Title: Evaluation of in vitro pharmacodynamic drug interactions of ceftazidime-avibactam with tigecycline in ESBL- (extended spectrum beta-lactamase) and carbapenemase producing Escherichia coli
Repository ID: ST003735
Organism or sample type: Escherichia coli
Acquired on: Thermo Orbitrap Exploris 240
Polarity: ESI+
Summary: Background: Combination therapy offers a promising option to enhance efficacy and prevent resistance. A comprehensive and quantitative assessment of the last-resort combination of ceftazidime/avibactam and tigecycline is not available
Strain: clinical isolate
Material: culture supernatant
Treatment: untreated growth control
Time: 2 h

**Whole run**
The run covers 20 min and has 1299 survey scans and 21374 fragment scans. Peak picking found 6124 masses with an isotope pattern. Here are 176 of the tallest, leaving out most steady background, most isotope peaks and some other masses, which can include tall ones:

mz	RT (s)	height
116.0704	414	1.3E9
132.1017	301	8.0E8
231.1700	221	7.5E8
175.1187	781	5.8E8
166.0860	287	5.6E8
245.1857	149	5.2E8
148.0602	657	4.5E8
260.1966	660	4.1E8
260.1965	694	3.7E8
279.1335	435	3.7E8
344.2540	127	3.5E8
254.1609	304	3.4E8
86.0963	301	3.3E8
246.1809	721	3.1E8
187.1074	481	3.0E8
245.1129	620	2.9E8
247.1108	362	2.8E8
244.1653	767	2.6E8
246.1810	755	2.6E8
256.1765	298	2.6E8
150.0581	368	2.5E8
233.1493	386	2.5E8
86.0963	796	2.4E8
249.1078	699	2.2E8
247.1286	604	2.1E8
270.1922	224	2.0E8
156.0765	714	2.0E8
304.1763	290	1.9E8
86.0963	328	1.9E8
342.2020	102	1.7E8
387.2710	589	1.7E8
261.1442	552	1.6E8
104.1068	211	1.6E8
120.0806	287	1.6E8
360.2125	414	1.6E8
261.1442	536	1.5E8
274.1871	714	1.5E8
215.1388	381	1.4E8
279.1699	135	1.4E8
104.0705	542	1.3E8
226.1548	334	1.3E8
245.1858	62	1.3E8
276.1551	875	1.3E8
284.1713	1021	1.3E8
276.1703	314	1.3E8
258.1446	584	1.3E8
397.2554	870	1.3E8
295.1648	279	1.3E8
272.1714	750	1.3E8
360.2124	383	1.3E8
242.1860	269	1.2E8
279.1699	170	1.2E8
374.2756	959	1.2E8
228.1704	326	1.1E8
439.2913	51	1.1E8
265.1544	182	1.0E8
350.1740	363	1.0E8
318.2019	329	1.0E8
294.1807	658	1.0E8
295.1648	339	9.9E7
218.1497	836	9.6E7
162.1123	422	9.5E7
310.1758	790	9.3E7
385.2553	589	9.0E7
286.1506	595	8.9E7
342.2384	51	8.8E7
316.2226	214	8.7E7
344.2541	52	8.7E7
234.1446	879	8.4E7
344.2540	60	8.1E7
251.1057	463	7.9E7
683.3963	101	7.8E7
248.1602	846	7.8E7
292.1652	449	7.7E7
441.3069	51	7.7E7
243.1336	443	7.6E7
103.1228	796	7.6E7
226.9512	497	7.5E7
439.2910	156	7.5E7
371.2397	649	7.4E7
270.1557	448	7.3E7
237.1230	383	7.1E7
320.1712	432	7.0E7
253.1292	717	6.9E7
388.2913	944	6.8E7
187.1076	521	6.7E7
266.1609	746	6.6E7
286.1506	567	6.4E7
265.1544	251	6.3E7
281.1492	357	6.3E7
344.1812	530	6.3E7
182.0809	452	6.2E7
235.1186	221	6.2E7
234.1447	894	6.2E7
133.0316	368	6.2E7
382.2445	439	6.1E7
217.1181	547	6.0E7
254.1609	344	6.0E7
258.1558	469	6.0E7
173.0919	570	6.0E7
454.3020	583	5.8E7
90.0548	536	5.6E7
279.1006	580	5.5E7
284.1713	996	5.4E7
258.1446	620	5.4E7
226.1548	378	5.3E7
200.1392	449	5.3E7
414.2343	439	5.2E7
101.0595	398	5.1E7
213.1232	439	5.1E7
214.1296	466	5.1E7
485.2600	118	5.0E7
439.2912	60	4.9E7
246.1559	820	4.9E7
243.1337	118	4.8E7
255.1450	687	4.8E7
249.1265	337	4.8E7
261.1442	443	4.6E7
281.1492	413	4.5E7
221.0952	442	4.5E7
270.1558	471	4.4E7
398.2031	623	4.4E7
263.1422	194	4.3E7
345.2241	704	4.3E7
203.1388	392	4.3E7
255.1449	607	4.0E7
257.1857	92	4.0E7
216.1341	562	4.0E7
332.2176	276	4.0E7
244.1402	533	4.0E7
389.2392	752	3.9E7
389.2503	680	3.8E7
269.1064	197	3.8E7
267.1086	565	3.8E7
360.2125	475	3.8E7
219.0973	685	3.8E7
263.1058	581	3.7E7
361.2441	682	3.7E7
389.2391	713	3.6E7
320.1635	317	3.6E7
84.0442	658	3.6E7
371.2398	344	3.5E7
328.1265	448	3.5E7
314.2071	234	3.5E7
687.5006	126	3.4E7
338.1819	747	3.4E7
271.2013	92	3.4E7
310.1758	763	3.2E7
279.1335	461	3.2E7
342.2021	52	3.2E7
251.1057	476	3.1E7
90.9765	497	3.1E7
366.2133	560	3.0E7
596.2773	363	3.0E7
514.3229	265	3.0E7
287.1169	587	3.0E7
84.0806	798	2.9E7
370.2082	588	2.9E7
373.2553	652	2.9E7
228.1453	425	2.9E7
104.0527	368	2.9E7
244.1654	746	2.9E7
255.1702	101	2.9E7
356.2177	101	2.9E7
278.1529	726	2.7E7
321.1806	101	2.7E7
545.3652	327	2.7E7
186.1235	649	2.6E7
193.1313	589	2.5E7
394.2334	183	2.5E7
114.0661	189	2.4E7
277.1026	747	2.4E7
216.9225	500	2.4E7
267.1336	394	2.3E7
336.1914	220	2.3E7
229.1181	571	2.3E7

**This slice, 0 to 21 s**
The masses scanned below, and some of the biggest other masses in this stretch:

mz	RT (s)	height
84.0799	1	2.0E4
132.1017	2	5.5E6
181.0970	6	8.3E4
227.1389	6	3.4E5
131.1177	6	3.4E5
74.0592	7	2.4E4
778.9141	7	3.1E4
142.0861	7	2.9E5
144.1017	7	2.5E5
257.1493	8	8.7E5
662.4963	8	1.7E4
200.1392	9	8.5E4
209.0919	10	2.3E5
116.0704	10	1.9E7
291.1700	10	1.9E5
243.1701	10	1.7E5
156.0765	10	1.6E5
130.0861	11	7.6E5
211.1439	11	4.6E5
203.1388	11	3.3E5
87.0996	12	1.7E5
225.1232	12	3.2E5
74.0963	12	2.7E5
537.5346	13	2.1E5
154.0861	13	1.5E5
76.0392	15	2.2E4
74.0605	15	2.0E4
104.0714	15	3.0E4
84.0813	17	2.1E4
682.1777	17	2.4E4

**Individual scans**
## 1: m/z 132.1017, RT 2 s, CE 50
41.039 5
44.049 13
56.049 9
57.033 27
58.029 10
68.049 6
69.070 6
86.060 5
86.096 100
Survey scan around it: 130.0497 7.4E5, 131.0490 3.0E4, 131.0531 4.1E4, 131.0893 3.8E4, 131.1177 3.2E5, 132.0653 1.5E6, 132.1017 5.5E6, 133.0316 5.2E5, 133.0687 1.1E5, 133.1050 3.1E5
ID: The ion is C6H14NO2+. Likely class: Carboxylic acids and derivatives.
Assigned peaks:
- 41.039 C3H5+ (C3H9NO2 lost)
- 44.049 C2H6N+ (C4H8O2 lost)
- 56.049 C3H6N+ (C3H8O2 lost)
- 57.033 C3H5O+ (C3H9NO lost)
- 58.029 C2H4NO+ (C4H10O lost)
- 68.049 C4H6N+
- 69.070 C5H9+ (CH5NO2 lost)
- 86.060 C4H8NO+ (C2H6O lost)
- 86.096 C5H12N+ (CH2O2 lost)

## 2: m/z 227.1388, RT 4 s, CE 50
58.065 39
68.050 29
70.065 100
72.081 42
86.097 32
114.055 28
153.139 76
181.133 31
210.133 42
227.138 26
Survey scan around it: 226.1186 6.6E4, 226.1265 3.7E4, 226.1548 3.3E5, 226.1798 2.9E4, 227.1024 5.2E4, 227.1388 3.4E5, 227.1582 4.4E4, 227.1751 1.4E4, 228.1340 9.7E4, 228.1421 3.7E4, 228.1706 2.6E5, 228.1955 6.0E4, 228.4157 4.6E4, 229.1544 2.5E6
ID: Ion C11H19N2O3+, likely [M+H]+ of C11H18N2O3; structure open. Likely class: Carboxylic acids and derivatives.
Ranked candidates for C11H18N2O3 [M+H]+:
- cyclo(L-Leu-L-4-Hyp), CC(C)CC1NC(=O)C2CC(O)CN2C1=O 0.12
- CC(C)CC1NC(=O)C2C(O)CCN2C1=O 0.10
- CCC(C)C1NC(=O)C2C(O)CCN2C1=O 0.07
- CCC(C)C1NC(=O)C2CCC(O)N2C1=O 0.04
- Staphyloamide A, CCC(C)C1NC(=O)C2(O)CCCN2C1=O 0.04
- none of these 0.63
Assigned peaks:
- 58.065 C3H8N+ (C8H11NO3 lost)
- 68.050 C4H6N+ (C7H13NO3 lost)
- 70.065 C4H8N+ (C7H11NO3 lost)
- 72.081 C4H10N+ (C7H9NO3 lost)
- 86.097 C5H12N+ (C6H7NO3 lost)
- 114.055 C5H8NO2+ (C6H11NO lost)
- 153.139 C9H17N2+ (C2H2O3 lost)
- 181.133 C10H17N2O+ (CH2O2 lost)
- 227.138 precursor

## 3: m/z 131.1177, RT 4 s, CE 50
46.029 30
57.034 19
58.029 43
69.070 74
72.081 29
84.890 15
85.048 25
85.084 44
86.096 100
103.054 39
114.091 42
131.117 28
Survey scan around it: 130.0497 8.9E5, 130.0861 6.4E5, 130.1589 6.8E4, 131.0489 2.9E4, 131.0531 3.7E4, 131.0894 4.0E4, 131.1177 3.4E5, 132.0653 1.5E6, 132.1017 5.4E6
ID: Ion C6H15N2O+, likely [M+H]+ of C6H14N2O; structure open. Likely class: Carboxylic acids and derivatives.
Ranked candidates for C6H14N2O [M+H]+:
- N-(5-aminopentyl)formamide, NCCCCCNC=O 0.45
- none of these 0.55
Assigned peaks:
- 46.029 CH4NO+ (C5H11N lost)
- 57.034 C3H5O+ (C3H10N2 lost)
- 58.029 C2H4NO+ (C4H11N lost)
- 69.070 C5H9+ (CH6N2O lost)
- 72.081 C4H10N+ (C2H5NO lost)
- 86.096 C5H12N+ (CH3NO lost)
- 114.091 C6H12NO+ (NH3 lost)
- 131.117 precursor

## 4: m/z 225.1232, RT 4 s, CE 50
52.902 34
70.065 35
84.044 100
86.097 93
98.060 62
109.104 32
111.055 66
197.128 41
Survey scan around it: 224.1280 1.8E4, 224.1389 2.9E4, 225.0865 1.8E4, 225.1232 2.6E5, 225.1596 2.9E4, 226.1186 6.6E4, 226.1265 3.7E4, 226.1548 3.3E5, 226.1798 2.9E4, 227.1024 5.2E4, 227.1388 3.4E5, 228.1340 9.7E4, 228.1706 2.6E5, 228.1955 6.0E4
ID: The ion is C11H17N2O3+.
Assigned peaks:
- 70.065 C4H8N+ (C7H9NO3 lost)
- 84.044 C4H6NO+ (C7H11NO2 lost)
- 86.097 C5H12N+ (C6H5NO3 lost)
- 98.060 C5H8NO+ (C6H9NO2 lost)
- 111.055 C5H7N2O+ (C6H10O2 lost)
- 197.128 C10H17N2O2+ (CO lost)

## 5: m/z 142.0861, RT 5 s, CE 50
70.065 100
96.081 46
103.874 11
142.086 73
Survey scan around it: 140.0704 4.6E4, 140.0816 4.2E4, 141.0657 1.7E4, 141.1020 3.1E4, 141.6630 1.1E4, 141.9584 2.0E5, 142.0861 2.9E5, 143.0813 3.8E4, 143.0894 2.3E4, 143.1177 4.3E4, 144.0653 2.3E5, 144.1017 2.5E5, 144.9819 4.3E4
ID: The ion is C7H12NO2+.
Ranked candidates for C7H11NO2 [M+H]+:
- ethenyl (2S)-pyrrolidine-2-carboxylate, C=COC(=O)C1CCCN1 0.05
- 1-ethenylpyrrolidine-2-carboxylic acid, C=CN1CCCC1C(=O)O 0.05
- CC1OC(=O)C2CCCN12 0.03
- none of these 0.87
Assigned peaks:
- 70.065 C4H8N+ (C3H4O2 lost)
- 96.081 C6H10N+ (CH2O2 lost)
- 142.086 precursor

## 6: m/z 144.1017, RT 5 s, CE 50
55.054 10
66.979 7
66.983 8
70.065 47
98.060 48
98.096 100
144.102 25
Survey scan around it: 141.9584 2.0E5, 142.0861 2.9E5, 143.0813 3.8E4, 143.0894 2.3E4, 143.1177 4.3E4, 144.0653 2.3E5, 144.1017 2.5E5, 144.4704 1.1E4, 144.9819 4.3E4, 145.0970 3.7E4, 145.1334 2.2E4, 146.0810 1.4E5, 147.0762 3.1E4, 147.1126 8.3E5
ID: The ion is C7H14NO2+.
Assigned peaks:
- 55.054 C4H7+ (C3H7NO2 lost)
- 70.065 C4H8N+ (C3H6O2 lost)
- 98.060 C5H8NO+ (C2H6O lost)
- 98.096 C6H12N+ (CH2O2 lost)
- 144.102 precursor

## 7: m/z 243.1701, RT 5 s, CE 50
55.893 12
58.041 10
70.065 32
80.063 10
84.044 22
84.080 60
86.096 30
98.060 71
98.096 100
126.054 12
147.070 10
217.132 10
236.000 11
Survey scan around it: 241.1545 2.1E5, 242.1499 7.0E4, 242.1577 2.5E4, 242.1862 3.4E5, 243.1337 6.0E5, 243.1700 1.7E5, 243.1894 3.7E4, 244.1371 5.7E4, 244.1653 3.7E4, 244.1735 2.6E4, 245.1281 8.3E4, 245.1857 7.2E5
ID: The ion is C12H23N2O3+.
Assigned peaks:
- 70.065 C4H8N+ (C8H15NO3 lost)
- 84.044 C4H6NO+ (C8H17NO2 lost)
- 84.080 C5H10N+ (C7H13NO3 lost)
- 86.096 C5H12N+ (C7H11NO3 lost)
- 98.060 C5H8NO+ (C7H15NO2 lost)
- 98.096 C6H12N+ (C6H11NO3 lost)
- 126.054 C6H8NO2+ (C6H15NO lost)

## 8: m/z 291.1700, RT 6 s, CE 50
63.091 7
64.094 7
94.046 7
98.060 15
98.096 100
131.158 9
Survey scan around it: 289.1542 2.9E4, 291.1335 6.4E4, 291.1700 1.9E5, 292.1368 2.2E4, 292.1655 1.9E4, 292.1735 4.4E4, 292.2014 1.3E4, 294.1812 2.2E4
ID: Ion C16H23N2O3+, likely [M+H]+ of C16H22N2O3; structure open. Likely class: Benzene and substituted derivatives.
Ranked candidates for C16H22N2O3 [M+H]+:
- ethyl piperidinoacetylaminobenzoate, CCOC(=O)c1ccc(NC(=O)CN2CCCCC2)cc1 0.49
- none of these 0.51
Assigned peaks:
- 98.060 C5H8NO+ (C11H15NO2 lost)
- 98.096 C6H12N+ (C10H11NO3 lost)

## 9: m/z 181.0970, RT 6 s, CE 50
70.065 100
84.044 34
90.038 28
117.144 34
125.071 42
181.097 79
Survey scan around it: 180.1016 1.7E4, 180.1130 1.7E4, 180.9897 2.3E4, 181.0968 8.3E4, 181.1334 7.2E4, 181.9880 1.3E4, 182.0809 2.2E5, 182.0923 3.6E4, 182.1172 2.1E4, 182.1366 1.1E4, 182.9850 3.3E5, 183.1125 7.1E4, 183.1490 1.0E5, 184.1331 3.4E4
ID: The ion is C9H13N2O2+.
Assigned peaks:
- 70.065 C4H8N+ (C5H5NO2 lost)
- 84.044 C4H6NO+ (C5H7NO lost)
- 125.071 C6H9N2O+ (C3H4O lost)
- 181.097 precursor

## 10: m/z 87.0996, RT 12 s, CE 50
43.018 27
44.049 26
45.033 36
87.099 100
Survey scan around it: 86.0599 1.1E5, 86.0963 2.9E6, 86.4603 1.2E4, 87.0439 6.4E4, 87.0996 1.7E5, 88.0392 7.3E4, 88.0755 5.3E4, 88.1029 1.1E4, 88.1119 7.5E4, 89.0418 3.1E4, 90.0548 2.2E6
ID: The ion is C5H12N+. What was isolated is the M+1 isotope of that ion.

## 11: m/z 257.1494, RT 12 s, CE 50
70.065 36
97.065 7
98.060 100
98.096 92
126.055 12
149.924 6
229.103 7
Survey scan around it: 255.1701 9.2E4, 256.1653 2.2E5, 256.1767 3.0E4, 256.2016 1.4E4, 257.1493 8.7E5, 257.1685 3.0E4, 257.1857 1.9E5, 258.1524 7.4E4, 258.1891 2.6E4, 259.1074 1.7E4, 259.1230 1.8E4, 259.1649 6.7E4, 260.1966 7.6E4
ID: The ion is C12H21N2O4+. Likely class: Carboxylic acids and derivatives.
Ranked candidates for C12H20N2O4 [M+H]+:
- CCC(C)C(NC(=O)C1CCCN1C=O)C(=O)O (in silico) 0.06
- CC(C)CC(NC(=O)C1CCCN1C=O)C(=O)O (in silico) 0.04
- none of these 0.90
Assigned peaks:
- 70.065 C4H8N+ (C8H13NO4 lost)
- 97.065 C6H9O+ (C6H12N2O3 lost)
- 98.060 C5H8NO+ (C7H13NO3 lost)
- 98.096 C6H12N+ (C6H9NO4 lost)
- 126.055 C6H8NO2+ (C6H13NO2 lost)

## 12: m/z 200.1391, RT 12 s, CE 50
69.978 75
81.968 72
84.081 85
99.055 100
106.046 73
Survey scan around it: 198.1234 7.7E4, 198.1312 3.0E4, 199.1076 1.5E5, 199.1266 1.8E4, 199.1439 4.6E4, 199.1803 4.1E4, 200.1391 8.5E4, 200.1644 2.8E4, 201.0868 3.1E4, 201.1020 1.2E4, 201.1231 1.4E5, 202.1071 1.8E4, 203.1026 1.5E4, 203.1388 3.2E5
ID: Ion C9H18N3O2+, likely [M+H]+ of C9H17N3O2; structure open. Some main peaks are unassigned, so the spectrum may be mixed.

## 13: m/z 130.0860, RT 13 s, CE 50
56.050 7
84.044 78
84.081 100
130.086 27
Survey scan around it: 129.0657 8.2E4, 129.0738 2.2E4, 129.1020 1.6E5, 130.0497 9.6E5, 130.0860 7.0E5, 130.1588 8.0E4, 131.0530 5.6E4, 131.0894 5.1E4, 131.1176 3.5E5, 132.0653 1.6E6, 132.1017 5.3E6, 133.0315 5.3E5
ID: Tentatively Pipecolic acid, O=C(O)C1CCCCN1 (C6H11NO2, [M+H]+). Likely class: Carboxylic acids and derivatives. The spectrum may be mixed.
Ranked candidates for C6H11NO2 [M+H]+:
- Pipecolic acid, O=C(O)C1CCCCN1 0.70
- none of these 0.30
Assigned peaks:
- 56.050 C3H6N+ (C3H6O2 lost)
- 84.044 C4H6NO+ (C2H6O lost)
- 84.081 C5H10N+ (CH2O2 lost)
- 130.086 precursor

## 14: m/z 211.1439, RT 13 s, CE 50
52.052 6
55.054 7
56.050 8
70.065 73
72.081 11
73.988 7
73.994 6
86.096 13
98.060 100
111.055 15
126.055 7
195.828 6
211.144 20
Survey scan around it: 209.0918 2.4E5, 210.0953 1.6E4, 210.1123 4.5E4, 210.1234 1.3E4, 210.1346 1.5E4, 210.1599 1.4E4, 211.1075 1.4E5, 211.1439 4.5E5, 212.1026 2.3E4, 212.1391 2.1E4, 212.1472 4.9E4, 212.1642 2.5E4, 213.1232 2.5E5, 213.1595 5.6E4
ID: The ion is C11H19N2O2+. Likely class: Carboxylic acids and derivatives.
Assigned peaks:
- 55.054 C4H7+ (C7H12N2O2 lost)
- 56.050 C3H6N+ (C8H13NO2 lost)
- 70.065 C4H8N+ (C7H11NO2 lost)
- 72.081 C4H10N+ (C7H9NO2 lost)
- 86.096 C5H12N+ (C6H7NO2 lost)
- 98.060 C5H8NO+ (C6H11NO lost)
- 111.055 C5H7N2O+ (C6H12O lost)
- 126.055 C6H8NO2+ (C5H11N lost)
- 211.144 precursor

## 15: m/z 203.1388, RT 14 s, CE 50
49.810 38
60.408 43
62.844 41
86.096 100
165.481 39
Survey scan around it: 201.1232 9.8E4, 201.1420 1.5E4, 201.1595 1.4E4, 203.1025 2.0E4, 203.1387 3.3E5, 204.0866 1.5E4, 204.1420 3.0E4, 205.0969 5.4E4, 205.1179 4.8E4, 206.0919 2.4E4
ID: The ion is C9H19N2O3+. This scan alone may not settle the call. Some main peaks are unassigned, so the spectrum may be mixed.

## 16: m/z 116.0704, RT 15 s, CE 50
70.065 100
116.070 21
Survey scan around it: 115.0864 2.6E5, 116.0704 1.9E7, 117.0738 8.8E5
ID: The ion is C5H10NO2+. This scan alone may not settle the call.
Ranked candidates for C5H9NO2 [M+H]+:
- Proline, O=C(O)C1CCCN1 0.23
- none of these 0.77
Assigned peaks:
- 70.065 C4H8N+ (CH2O2 lost)
- 116.070 precursor

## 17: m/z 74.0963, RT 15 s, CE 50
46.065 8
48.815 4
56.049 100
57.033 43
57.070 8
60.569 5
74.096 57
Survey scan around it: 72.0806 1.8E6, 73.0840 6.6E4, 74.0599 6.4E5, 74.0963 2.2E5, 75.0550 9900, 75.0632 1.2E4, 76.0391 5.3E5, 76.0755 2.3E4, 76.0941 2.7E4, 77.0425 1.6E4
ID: Ion formula probably C4H12N+. The spectrum may be mixed.

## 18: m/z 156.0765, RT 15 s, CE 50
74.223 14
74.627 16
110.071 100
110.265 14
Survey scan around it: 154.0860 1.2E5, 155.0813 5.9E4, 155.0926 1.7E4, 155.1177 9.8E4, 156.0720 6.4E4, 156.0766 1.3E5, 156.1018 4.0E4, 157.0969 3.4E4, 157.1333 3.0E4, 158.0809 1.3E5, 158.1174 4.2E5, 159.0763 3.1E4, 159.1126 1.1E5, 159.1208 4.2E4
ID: [M+H]+ of C6H9N3O2, probably histidine, NC(Cc1c[nH]cn1)C(=O)O. Likely class: Carboxylic acids and derivatives. This scan alone may not settle the call.
Ranked candidates for C6H9N3O2 [M+H]+:
- histidine, NC(Cc1c[nH]cn1)C(=O)O 0.85
- none of these 0.15
Assigned peaks:
- 110.071 C5H8N3+ histidine immonium

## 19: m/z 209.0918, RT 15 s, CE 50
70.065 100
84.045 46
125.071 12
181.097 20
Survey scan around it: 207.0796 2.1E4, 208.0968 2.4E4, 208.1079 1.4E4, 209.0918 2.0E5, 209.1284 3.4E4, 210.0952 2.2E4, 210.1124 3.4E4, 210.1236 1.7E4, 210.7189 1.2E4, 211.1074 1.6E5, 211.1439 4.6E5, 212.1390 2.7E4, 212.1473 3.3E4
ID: The ion is C10H13N2O3+. Likely class: Carboxylic acids and derivatives.
Ranked candidates:
- 1,7-diazatricyclo[7.3.0.03,7]dodecane-2,6,8-trione, O=C1C2CCC(=O)N2C(=O)C2CCCN12 as [M+H]+ 0.21
- Cyclo(Pro-Glu), O=C(O)CCC1NC(=O)C2CCCN2C1=O as [M+H-H2O]+ 0.10
- PyroGlu-Pro, O=C1CCC(C(=O)N2CCCC2C(=O)O)N1 as [M+H-H2O]+ 0.06
- none of these 0.63
Assigned peaks:
- 70.065 C4H8N+ (C6H5NO3 lost)
- 84.045 C4H6NO+ (C6H7NO2 lost)
- 125.071 C6H9N2O+ (C4H4O2 lost)
- 181.097 C9H13N2O2+ (CO lost)

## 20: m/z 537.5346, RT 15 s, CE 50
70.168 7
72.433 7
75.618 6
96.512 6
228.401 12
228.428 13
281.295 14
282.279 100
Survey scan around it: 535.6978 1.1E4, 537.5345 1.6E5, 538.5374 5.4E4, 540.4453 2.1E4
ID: The ion is C34H69N2O2+. Likely class: Fatty Acyls.
Assigned peaks:
- 281.295 C18H37N2+
- 282.279 C18H36NO+

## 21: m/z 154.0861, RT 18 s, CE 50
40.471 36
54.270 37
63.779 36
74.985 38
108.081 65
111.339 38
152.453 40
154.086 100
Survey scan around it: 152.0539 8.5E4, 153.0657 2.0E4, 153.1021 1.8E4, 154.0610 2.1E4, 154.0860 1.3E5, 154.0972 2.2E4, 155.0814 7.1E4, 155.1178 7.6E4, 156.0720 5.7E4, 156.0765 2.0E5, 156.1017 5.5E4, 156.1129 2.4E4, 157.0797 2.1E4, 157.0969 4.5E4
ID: The ion is C8H12NO2+. This scan alone may not settle the call. Some main peaks are unassigned, so the spectrum may be mixed.

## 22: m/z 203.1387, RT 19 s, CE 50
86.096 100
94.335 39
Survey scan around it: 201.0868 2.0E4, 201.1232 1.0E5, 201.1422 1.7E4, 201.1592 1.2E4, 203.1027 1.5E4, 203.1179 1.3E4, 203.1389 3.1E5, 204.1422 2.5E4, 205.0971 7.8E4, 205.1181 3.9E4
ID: Ion C9H19N2O3+, likely [M+H]+ of C9H18N2O3; structure open. Likely class: Carboxylic acids and derivatives. This scan alone may not settle the call.
Ranked candidates for C9H18N2O3 [M+H]+:
- Ala-Leu, CC(C)CC(NC(=O)C(C)N)C(=O)O 0.48
- Ala-Ile, CCC(C)C(NC(=O)C(C)N)C(=O)O 0.09
- none of these 0.43
Assigned peaks:
- 86.096 C5H12N+ (C4H7NO3 lost)

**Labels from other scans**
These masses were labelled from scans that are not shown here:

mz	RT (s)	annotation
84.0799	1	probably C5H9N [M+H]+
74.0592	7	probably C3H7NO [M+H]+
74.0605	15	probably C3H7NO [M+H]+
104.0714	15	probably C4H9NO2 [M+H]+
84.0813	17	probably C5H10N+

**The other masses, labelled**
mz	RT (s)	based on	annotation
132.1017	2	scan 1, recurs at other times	C6H14NO2+ (perhaps background, or a peak's tail)
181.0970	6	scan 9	C9H13N2O2+
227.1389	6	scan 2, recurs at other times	probably C11H18N2O3 [M+H]+ (perhaps background, or a peak's tail)
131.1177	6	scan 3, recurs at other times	probably C6H14N2O [M+H]+ (perhaps background, or a peak's tail)
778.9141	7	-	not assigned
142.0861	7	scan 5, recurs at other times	C7H12NO2+ (perhaps background, or a peak's tail)
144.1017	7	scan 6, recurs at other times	C7H14NO2+ (perhaps background, or a peak's tail)
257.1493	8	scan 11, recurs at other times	C12H21N2O4+ (perhaps background, or a peak's tail)
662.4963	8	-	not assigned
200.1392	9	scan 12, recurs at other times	probably C9H17N3O2 [M+H]+ (the spectrum may be mixed) (perhaps background, or a peak's tail)
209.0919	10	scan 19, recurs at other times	C10H13N2O3+ (perhaps background, or a peak's tail)
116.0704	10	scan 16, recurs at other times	probably C5H10NO2+ (perhaps background, or a peak's tail)
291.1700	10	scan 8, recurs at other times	probably C16H22N2O3 [M+H]+ (perhaps background, or a peak's tail)
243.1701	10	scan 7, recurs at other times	C12H23N2O3+ (perhaps background, or a peak's tail)
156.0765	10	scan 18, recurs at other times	likely histidine, C6H9N3O2 [M+H]+ (perhaps background, or a peak's tail)
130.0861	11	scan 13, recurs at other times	tentatively Pipecolic acid, C6H11NO2 [M+H]+ (the spectrum may be mixed) (perhaps background, or a peak's tail)
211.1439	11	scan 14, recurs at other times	C11H19N2O2+ (perhaps background, or a peak's tail)
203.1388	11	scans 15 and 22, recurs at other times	probably C9H18N2O3 [M+H]+ (perhaps background, or a peak's tail)
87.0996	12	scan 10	perhaps an isotope peak of C5H12N+
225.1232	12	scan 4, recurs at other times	C11H17N2O3+ (perhaps background, or a peak's tail)
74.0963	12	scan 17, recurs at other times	tentatively C4H12N+ (the spectrum may be mixed) (perhaps background, or a peak's tail)
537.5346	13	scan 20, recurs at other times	C34H69N2O2+ (perhaps background, or a peak's tail)
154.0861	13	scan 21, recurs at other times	probably C8H12NO2+ (the spectrum may be mixed) (perhaps background, or a peak's tail)
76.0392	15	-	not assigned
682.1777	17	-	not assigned